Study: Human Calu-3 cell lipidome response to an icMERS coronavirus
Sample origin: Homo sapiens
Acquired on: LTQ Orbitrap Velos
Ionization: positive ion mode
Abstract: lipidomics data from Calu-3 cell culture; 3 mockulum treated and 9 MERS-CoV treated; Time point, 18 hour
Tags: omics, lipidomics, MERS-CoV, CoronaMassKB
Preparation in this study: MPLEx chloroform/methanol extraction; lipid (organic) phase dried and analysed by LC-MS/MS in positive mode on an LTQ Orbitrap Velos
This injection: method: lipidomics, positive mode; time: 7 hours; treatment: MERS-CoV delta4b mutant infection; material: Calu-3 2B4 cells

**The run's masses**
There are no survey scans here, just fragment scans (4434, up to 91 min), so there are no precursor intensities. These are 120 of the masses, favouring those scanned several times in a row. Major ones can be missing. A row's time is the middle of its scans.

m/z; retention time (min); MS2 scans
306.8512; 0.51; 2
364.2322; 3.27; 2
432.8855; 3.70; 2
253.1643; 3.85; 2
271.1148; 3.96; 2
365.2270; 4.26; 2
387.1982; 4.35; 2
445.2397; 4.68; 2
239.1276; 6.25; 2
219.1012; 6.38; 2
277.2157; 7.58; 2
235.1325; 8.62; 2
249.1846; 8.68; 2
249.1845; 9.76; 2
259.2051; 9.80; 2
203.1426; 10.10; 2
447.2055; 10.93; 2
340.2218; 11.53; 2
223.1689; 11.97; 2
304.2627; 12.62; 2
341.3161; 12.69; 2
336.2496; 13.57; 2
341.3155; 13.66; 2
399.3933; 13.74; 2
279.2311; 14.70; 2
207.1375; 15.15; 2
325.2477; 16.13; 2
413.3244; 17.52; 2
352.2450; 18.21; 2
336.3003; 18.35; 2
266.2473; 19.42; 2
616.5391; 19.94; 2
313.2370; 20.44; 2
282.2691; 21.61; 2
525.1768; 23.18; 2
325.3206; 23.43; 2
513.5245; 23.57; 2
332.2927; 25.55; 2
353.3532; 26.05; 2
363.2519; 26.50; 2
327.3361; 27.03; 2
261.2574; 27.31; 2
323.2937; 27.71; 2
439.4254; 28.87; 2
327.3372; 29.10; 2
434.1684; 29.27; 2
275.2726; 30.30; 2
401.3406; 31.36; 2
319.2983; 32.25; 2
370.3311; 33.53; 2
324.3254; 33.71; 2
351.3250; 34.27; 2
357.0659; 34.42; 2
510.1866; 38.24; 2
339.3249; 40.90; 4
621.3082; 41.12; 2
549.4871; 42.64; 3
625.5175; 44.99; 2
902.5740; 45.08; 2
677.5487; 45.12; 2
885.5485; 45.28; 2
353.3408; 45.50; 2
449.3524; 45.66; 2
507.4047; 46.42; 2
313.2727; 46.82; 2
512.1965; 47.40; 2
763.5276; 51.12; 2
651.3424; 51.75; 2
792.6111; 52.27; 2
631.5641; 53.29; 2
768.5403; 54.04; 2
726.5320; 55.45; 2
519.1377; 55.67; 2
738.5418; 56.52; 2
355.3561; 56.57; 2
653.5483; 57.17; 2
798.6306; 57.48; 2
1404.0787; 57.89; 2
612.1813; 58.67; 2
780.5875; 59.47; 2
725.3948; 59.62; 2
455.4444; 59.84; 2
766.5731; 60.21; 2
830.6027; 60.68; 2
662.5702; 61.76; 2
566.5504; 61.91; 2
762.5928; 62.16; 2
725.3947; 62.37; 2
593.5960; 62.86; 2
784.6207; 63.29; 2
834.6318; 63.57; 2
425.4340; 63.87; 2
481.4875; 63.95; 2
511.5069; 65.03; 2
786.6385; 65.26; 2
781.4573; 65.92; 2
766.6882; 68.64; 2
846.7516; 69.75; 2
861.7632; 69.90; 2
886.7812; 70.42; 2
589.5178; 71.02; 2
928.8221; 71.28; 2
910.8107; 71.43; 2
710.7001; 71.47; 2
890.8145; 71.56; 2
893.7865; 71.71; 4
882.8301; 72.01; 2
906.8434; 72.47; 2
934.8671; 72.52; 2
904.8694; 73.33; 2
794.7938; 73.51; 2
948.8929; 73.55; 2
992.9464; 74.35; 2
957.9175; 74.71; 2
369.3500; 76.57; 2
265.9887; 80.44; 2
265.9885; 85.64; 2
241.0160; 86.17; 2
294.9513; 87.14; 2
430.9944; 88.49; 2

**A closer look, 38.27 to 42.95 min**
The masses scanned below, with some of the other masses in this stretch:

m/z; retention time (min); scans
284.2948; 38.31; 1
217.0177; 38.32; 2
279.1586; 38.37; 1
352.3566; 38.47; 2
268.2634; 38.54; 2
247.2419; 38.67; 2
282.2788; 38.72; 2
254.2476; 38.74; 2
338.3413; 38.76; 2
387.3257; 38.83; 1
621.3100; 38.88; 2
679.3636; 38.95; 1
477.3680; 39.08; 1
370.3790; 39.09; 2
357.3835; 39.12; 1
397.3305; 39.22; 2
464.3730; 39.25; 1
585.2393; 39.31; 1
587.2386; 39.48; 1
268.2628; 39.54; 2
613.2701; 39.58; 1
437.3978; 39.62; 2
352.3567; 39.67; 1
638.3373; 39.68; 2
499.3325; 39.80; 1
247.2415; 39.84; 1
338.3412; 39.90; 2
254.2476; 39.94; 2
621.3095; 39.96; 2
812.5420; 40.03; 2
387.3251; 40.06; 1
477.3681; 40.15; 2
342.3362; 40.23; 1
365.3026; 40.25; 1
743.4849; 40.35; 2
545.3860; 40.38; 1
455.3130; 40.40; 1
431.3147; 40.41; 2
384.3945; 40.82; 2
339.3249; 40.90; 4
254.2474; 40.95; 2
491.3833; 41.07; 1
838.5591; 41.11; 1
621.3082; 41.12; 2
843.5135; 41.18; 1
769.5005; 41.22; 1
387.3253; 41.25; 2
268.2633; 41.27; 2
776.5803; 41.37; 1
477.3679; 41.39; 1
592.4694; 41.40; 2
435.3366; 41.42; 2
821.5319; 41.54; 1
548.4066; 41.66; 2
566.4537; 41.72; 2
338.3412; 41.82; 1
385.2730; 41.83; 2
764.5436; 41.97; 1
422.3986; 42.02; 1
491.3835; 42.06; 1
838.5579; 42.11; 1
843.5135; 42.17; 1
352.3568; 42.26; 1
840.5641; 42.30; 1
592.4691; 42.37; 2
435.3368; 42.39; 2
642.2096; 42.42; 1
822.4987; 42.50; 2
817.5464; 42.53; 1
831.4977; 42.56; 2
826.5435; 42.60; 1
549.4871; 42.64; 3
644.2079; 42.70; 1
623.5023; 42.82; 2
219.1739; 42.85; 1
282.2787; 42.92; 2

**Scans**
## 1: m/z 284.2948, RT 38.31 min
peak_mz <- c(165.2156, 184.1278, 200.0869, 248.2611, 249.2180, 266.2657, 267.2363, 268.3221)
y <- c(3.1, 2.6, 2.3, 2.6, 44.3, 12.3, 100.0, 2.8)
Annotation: Tentative composition C18H38NO+. This scan alone may not settle the call.

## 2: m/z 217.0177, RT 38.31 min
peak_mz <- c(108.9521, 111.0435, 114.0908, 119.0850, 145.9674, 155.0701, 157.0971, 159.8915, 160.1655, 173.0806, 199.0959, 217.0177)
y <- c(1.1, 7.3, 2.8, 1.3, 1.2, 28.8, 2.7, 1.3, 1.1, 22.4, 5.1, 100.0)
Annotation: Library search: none. No confident formula.

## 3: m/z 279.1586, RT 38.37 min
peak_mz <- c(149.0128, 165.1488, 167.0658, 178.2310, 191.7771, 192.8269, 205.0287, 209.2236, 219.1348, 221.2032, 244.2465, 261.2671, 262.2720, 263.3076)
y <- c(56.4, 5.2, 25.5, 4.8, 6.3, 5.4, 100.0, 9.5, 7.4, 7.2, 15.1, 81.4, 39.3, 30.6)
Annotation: Ion formula C16H23O4+; adduct and structure open. This scan alone may not settle the call.

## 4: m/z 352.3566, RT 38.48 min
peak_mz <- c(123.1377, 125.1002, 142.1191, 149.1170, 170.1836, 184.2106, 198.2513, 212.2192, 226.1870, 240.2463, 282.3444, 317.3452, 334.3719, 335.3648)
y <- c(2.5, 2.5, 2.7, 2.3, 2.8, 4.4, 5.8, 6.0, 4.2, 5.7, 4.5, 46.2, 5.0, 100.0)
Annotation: Ion formula C23H46NO+; adduct and structure open. This scan alone may not settle the call. Some main peaks are unassigned, so the spectrum may be mixed.

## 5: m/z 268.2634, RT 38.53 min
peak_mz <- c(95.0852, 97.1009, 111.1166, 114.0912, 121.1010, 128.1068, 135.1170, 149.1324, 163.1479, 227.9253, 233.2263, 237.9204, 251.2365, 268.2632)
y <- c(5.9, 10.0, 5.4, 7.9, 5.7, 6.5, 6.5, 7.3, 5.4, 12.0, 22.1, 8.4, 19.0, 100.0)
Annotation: Tentatively the lipid FA 17:1 amide (C17H33NO, [M+H]+).
Assigned peaks: 95.0852 = C7H11+; 97.1009 = C7H13+; 111.1166 = C8H15+; 114.0912 = C6H12NO+; 121.1010 = C9H13+; 128.1068 = C7H14NO+; 135.1170 = C10H15+; 233.2263 = C17H29+ (loss of H2O + NH3); 251.2365 = C17H31O+ (loss of NH3); 268.2632 = C17H34NO+ (precursor)

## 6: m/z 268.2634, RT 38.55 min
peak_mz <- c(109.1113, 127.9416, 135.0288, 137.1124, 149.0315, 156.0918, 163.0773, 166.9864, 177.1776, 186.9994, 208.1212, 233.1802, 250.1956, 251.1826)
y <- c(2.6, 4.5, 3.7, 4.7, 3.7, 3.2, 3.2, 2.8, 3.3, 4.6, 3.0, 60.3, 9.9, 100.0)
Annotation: Tentative composition C17H34NO+. This scan alone may not settle the call. Some main peaks are unassigned, so the spectrum may be mixed.

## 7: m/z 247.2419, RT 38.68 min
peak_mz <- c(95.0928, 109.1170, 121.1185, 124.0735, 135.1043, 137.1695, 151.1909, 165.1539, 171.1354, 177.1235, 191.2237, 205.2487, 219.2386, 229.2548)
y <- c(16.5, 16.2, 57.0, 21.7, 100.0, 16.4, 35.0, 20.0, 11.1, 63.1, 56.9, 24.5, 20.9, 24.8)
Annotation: Ion formula C18H31+; adduct and structure open. This scan alone may not settle the call. Some main peaks are unassigned, so the spectrum may be mixed.

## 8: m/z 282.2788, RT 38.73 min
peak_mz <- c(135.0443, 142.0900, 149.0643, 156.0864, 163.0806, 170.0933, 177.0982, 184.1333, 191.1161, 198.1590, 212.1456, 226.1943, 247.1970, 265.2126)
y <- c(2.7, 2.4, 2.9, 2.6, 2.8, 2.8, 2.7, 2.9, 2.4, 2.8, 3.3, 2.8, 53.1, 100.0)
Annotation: Ion formula C18H36NO+; adduct and structure open. This scan alone may not settle the call. Some main peaks are unassigned, so the spectrum may be mixed.

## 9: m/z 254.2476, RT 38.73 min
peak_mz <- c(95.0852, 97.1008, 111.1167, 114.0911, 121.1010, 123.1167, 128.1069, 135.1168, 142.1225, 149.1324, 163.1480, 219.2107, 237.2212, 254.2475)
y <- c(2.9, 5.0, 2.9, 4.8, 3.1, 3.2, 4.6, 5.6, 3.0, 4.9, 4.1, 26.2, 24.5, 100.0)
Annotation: Tentatively the lipid FA 16:1 amide (C16H31NO, [M+H]+).
Assigned peaks: 95.0852 = C7H11+; 97.1008 = C7H13+; 111.1167 = C8H15+; 114.0911 = C6H12NO+; 121.1010 = C9H13+; 123.1167 = C9H15+; 128.1069 = C7H14NO+; 135.1168 = C10H15+; 142.1225 = C8H16NO+; 219.2107 = C16H27+ (loss of H2O + NH3); 237.2212 = C16H29O+ (loss of NH3); 254.2475 = C16H32NO+ (precursor)

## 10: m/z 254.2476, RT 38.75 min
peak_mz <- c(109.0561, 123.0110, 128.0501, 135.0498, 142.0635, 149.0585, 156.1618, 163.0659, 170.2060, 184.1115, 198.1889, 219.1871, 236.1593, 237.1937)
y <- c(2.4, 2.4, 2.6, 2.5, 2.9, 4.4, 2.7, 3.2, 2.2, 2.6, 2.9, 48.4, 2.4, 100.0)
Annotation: Ion formula C16H32NO+; adduct and structure open. This scan alone may not settle the call. Some main peaks are unassigned, so the spectrum may be mixed.

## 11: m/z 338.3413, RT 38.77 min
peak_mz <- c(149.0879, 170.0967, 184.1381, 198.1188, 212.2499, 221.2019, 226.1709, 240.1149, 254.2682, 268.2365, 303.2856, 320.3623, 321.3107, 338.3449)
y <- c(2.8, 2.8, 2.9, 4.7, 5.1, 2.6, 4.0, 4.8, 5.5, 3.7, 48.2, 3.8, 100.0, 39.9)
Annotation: Ion formula C22H44NO+; adduct and structure open. This scan alone may not settle the call.

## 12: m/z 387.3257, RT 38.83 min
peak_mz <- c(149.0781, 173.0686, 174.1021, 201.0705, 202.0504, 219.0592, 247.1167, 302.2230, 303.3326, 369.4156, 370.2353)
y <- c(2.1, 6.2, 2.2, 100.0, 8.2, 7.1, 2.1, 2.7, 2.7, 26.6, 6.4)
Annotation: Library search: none. Ranked ion formulas (unconfirmed): C26H43O2+ 0.20.

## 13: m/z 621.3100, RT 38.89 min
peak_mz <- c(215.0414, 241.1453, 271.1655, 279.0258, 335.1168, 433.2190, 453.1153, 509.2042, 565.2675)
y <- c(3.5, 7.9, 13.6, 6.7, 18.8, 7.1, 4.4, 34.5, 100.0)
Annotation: Ion formula C33H51O7P2+; adduct and structure open. This scan alone may not settle the call.

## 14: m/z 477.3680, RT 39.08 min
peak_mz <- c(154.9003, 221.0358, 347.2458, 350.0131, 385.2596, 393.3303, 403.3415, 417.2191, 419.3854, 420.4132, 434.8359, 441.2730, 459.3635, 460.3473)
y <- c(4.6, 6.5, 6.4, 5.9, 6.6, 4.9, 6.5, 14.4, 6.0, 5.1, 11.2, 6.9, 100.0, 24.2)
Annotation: Tentative composition C28H49N2O4+.

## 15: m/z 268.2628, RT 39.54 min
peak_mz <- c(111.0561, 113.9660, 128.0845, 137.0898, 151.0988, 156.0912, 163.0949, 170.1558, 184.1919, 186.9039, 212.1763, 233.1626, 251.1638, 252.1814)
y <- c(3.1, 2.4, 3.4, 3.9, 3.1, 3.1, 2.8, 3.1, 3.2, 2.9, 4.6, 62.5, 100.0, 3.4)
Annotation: Tentative composition C17H34NO+. Some main peaks are unassigned, so the spectrum may be mixed.

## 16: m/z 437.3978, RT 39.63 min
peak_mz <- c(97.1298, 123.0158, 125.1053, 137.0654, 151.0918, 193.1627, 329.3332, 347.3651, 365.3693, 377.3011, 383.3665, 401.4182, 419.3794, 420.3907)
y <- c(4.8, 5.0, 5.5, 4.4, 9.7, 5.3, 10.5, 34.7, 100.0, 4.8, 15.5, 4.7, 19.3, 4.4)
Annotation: Tentative composition C28H53O3+. This scan alone may not settle the call. Some main peaks are unassigned, so the spectrum may be mixed.

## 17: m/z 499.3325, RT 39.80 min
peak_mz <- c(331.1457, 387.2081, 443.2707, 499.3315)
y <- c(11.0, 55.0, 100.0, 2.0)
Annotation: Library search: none. Ranked ion formulas (unconfirmed): C31H48O3P+ 0.18. Losses from the precursor: C4H8 to 443.2707.

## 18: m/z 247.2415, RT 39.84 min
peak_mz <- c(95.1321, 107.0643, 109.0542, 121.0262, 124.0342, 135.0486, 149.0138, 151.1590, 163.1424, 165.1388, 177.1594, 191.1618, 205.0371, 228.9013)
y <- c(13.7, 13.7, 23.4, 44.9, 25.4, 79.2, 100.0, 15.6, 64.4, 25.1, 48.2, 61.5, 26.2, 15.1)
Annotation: Ion formula C18H31+; adduct and structure open. This scan alone may not settle the call. Some main peaks are unassigned, so the spectrum may be mixed.

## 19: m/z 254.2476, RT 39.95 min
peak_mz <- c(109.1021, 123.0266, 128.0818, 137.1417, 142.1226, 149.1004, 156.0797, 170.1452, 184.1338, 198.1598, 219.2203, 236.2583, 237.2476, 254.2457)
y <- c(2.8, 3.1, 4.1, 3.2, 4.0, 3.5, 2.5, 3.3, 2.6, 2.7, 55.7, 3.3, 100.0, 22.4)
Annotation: Ion formula C16H32NO+; adduct and structure open. This scan alone may not settle the call. Some main peaks are unassigned, so the spectrum may be mixed.

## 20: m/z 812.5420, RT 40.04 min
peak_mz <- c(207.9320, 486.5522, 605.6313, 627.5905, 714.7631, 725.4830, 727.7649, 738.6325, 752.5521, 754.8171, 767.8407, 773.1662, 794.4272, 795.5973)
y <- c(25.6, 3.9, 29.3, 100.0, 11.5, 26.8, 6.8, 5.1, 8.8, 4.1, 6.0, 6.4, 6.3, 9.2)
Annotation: Tentative composition C44H79NO10P+.

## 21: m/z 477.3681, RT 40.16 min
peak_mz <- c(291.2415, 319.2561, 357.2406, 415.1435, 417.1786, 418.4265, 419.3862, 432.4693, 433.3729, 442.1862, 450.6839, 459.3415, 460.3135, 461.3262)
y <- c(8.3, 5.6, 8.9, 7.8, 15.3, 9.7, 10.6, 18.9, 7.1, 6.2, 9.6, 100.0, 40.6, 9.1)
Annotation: Tentative composition C28H49N2O4+. This scan alone may not settle the call.

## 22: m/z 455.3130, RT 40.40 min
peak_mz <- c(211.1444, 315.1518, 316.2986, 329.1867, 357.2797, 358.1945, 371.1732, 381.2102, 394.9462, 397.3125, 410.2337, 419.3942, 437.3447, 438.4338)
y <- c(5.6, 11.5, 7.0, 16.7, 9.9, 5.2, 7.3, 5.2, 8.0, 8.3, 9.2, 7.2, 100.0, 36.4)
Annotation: Tentative composition C27H44NaO4+. This scan alone may not settle the call.

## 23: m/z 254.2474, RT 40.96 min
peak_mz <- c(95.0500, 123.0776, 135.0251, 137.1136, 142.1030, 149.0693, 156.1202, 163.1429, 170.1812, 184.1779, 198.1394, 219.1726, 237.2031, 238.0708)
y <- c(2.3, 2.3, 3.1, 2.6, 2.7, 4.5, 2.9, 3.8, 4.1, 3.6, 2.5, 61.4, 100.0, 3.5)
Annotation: Ion formula C16H32NO+; adduct and structure open. This scan alone may not settle the call. Some main peaks are unassigned, so the spectrum may be mixed.

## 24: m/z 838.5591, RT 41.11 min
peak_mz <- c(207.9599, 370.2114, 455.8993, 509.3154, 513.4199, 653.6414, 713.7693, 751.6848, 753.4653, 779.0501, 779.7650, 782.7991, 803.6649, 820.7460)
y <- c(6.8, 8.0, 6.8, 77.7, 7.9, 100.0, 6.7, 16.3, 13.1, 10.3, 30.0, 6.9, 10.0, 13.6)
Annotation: Tentative composition C46H81NO10P+. This scan alone may not settle the call. Some main peaks are unassigned, so the spectrum may be mixed.

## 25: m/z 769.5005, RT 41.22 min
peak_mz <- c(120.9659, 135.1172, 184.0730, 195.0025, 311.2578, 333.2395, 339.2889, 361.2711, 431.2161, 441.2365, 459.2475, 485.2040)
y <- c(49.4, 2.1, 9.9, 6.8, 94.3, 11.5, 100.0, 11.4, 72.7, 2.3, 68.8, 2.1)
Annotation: Tentative composition C40H75NaO10P+. Likely class: Glycerophospholipids.
Assigned peaks: 195.0025 = C3H9NaO6P+; 311.2578 = C19H35O3+; 333.2395 = C19H34NaO3+; 339.2889 = C21H39O3+; 361.2711 = C21H38NaO3+; 431.2161 = C19H37NaO7P+; 459.2475 = C21H41NaO7P+

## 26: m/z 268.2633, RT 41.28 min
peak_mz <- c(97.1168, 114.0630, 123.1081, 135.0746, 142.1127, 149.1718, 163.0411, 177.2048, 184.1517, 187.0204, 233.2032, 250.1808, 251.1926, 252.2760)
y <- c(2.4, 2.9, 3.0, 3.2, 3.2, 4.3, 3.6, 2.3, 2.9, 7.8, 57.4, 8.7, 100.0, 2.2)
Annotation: Ion formula C17H34NO+; adduct and structure open. This scan alone may not settle the call. Some main peaks are unassigned, so the spectrum may be mixed.

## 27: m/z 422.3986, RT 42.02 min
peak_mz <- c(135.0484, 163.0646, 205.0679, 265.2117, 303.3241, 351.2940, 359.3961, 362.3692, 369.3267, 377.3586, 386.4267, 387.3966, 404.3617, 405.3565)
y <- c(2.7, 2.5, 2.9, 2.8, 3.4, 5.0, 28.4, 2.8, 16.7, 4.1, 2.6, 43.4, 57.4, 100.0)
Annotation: Tentative composition C27H52NO2+. This scan alone may not settle the call.

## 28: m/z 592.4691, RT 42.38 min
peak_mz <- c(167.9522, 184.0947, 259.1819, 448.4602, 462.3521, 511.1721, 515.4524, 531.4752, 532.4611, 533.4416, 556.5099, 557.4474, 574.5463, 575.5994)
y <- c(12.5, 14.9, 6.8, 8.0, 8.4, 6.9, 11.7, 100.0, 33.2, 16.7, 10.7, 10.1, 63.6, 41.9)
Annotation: Ion formula C32H67NO6P+; adduct and structure open. This scan alone may not settle the call.

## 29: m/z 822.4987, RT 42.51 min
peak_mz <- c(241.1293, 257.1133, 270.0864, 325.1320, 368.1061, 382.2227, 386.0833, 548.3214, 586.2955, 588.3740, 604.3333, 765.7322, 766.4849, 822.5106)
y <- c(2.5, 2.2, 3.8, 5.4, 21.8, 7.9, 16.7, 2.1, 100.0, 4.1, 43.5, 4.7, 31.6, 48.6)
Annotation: Tentative composition C44H72NO13+.
Assigned peaks: 368.1061 = C27H14NO+; 382.2227 = C20H32NO6+; 386.0833 = C16H18O11+•; 586.2955 = C29H46O12+•; 588.3740 = C30H54NO10+; 604.3333 = C29H50NO12+; 766.4849 = C42H70O12+•

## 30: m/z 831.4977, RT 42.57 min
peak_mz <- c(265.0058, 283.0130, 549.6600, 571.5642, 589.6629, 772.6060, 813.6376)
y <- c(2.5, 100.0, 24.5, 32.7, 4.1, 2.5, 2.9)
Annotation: C41H77NaO13P+; most likely C41H77O13P as [M+Na]+. No structure assigned. Likely class: Glycerophospholipids. This scan alone may not settle the call.
Assigned peaks: 571.5642 = C36H75O4+

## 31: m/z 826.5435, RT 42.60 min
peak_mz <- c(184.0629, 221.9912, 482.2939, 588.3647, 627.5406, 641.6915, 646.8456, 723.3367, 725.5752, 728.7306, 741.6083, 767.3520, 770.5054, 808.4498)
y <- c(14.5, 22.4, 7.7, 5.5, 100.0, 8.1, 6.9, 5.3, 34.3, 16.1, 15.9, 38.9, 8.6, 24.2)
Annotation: Elutes with scan 30, and together they fit one molecule, C41H77O13P, as [M+Na]+ there and [M+NH4]+ here. That would make the ion C41H81NO13P+.

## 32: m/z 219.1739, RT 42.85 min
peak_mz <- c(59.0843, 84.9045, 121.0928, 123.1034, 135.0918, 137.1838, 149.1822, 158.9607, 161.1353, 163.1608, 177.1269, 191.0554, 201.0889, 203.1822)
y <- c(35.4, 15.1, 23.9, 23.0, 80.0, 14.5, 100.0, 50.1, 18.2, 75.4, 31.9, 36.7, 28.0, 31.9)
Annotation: Tentative composition C15H23O+. This scan alone may not settle the call.

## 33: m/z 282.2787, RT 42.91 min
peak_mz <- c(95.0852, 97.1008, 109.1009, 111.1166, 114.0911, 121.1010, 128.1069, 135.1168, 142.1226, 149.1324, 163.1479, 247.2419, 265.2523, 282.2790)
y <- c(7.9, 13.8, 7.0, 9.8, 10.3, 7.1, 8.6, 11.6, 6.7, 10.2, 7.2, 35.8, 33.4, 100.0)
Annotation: Tentatively the lipid FA 18:1 amide (C18H35NO, [M+H]+).
Assigned peaks: 95.0852 = C7H11+; 97.1008 = C7H13+; 109.1009 = C8H13+; 111.1166 = C8H15+; 114.0911 = C6H12NO+; 121.1010 = C9H13+; 128.1069 = C7H14NO+; 135.1168 = C10H15+; 142.1226 = C8H16NO+; 149.1324 = C11H17+; 247.2419 = C18H31+ (loss of H2O + NH3); 265.2523 = C18H33O+ (loss of NH3); 282.2790 = C18H36NO+ (precursor)

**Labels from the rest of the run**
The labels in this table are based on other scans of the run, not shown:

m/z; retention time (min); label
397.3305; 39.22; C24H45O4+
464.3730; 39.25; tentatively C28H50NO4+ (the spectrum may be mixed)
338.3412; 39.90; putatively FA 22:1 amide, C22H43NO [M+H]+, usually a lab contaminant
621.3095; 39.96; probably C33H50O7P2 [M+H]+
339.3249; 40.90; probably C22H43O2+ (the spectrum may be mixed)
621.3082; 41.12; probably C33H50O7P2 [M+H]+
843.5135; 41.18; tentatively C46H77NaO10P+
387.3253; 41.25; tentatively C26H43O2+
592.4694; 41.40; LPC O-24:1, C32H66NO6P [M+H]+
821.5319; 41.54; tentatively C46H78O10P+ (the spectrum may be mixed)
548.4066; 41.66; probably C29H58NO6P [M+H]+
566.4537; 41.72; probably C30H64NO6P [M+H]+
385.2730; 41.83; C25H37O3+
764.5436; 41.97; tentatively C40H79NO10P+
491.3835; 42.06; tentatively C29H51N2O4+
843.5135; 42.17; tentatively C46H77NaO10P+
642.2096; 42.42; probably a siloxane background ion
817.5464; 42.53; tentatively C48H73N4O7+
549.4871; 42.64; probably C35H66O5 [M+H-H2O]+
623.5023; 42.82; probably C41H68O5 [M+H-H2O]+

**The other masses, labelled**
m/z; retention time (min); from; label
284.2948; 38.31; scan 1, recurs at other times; tentatively C18H38NO+ (perhaps background, or a peak's tail)
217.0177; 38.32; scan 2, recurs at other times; no label (perhaps background, or a peak's tail)
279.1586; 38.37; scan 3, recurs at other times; probably C16H23O4+ (perhaps background, or a peak's tail)
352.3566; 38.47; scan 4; probably C23H46NO+ (the spectrum may be mixed)
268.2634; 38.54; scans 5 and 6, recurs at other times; tentatively FA 17:1 amide, C17H33NO [M+H]+, usually a lab contaminant (perhaps background, or a peak's tail)
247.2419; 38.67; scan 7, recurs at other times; probably C18H31+ (the spectrum may be mixed) (perhaps background, or a peak's tail)
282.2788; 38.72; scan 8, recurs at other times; probably C18H36NO+ (the spectrum may be mixed) (perhaps background, or a peak's tail)
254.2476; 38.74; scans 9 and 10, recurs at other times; tentatively FA 16:1 amide, C16H31NO [M+H]+ (perhaps background, or a peak's tail)
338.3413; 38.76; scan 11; probably C22H44NO+
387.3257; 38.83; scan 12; no label
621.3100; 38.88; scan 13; probably C33H51O7P2+
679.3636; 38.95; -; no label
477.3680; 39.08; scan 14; tentatively C28H49N2O4+
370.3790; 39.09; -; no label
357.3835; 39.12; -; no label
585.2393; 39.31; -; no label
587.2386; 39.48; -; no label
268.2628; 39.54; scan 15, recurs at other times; tentatively C17H34NO+ (the spectrum may be mixed) (perhaps background, or a peak's tail)
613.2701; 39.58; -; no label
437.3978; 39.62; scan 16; tentatively C28H53O3+ (the spectrum may be mixed)
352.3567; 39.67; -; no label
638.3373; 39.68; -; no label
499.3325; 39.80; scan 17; no label
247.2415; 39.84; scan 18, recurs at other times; probably C18H31+ (the spectrum may be mixed) (perhaps background, or a peak's tail)
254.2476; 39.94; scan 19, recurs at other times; probably C16H32NO+ (the spectrum may be mixed) (perhaps background, or a peak's tail)
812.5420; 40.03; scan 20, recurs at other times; tentatively C44H79NO10P+ (perhaps background, or a peak's tail)
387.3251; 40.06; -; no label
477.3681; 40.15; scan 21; tentatively C28H49N2O4+
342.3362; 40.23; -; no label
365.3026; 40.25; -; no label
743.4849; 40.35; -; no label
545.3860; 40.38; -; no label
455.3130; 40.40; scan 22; tentatively C27H44NaO4+
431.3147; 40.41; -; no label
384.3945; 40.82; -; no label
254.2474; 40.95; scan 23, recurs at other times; probably C16H32NO+ (the spectrum may be mixed) (perhaps background, or a peak's tail)
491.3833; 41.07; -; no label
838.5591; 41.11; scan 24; tentatively C46H81NO10P+ (the spectrum may be mixed)
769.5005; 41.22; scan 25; tentatively C40H75NaO10P+
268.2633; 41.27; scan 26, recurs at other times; probably C17H34NO+ (the spectrum may be mixed) (perhaps background, or a peak's tail)
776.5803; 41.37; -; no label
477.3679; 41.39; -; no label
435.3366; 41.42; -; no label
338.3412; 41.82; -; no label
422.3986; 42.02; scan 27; tentatively C27H52NO2+
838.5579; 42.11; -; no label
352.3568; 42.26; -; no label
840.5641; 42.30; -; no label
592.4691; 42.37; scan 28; probably C32H67NO6P+
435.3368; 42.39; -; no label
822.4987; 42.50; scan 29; tentatively C44H72NO13+
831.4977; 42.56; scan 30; probably C41H77O13P [M+Na]+
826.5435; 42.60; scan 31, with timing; probably [M+NH4]+ of the molecule that gives 831.4977 (C41H77O13P)
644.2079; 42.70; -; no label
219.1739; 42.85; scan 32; tentatively C15H23O+
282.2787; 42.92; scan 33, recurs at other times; tentatively FA 18:1 amide, C18H35NO [M+H]+, usually a lab contaminant (perhaps background, or a peak's tail)

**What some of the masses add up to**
- At 42.56 min, 2 masses probably come from one molecule, C41H77O13P: 831.4977 [M+Na]+ and 826.5435 [M+NH4]+.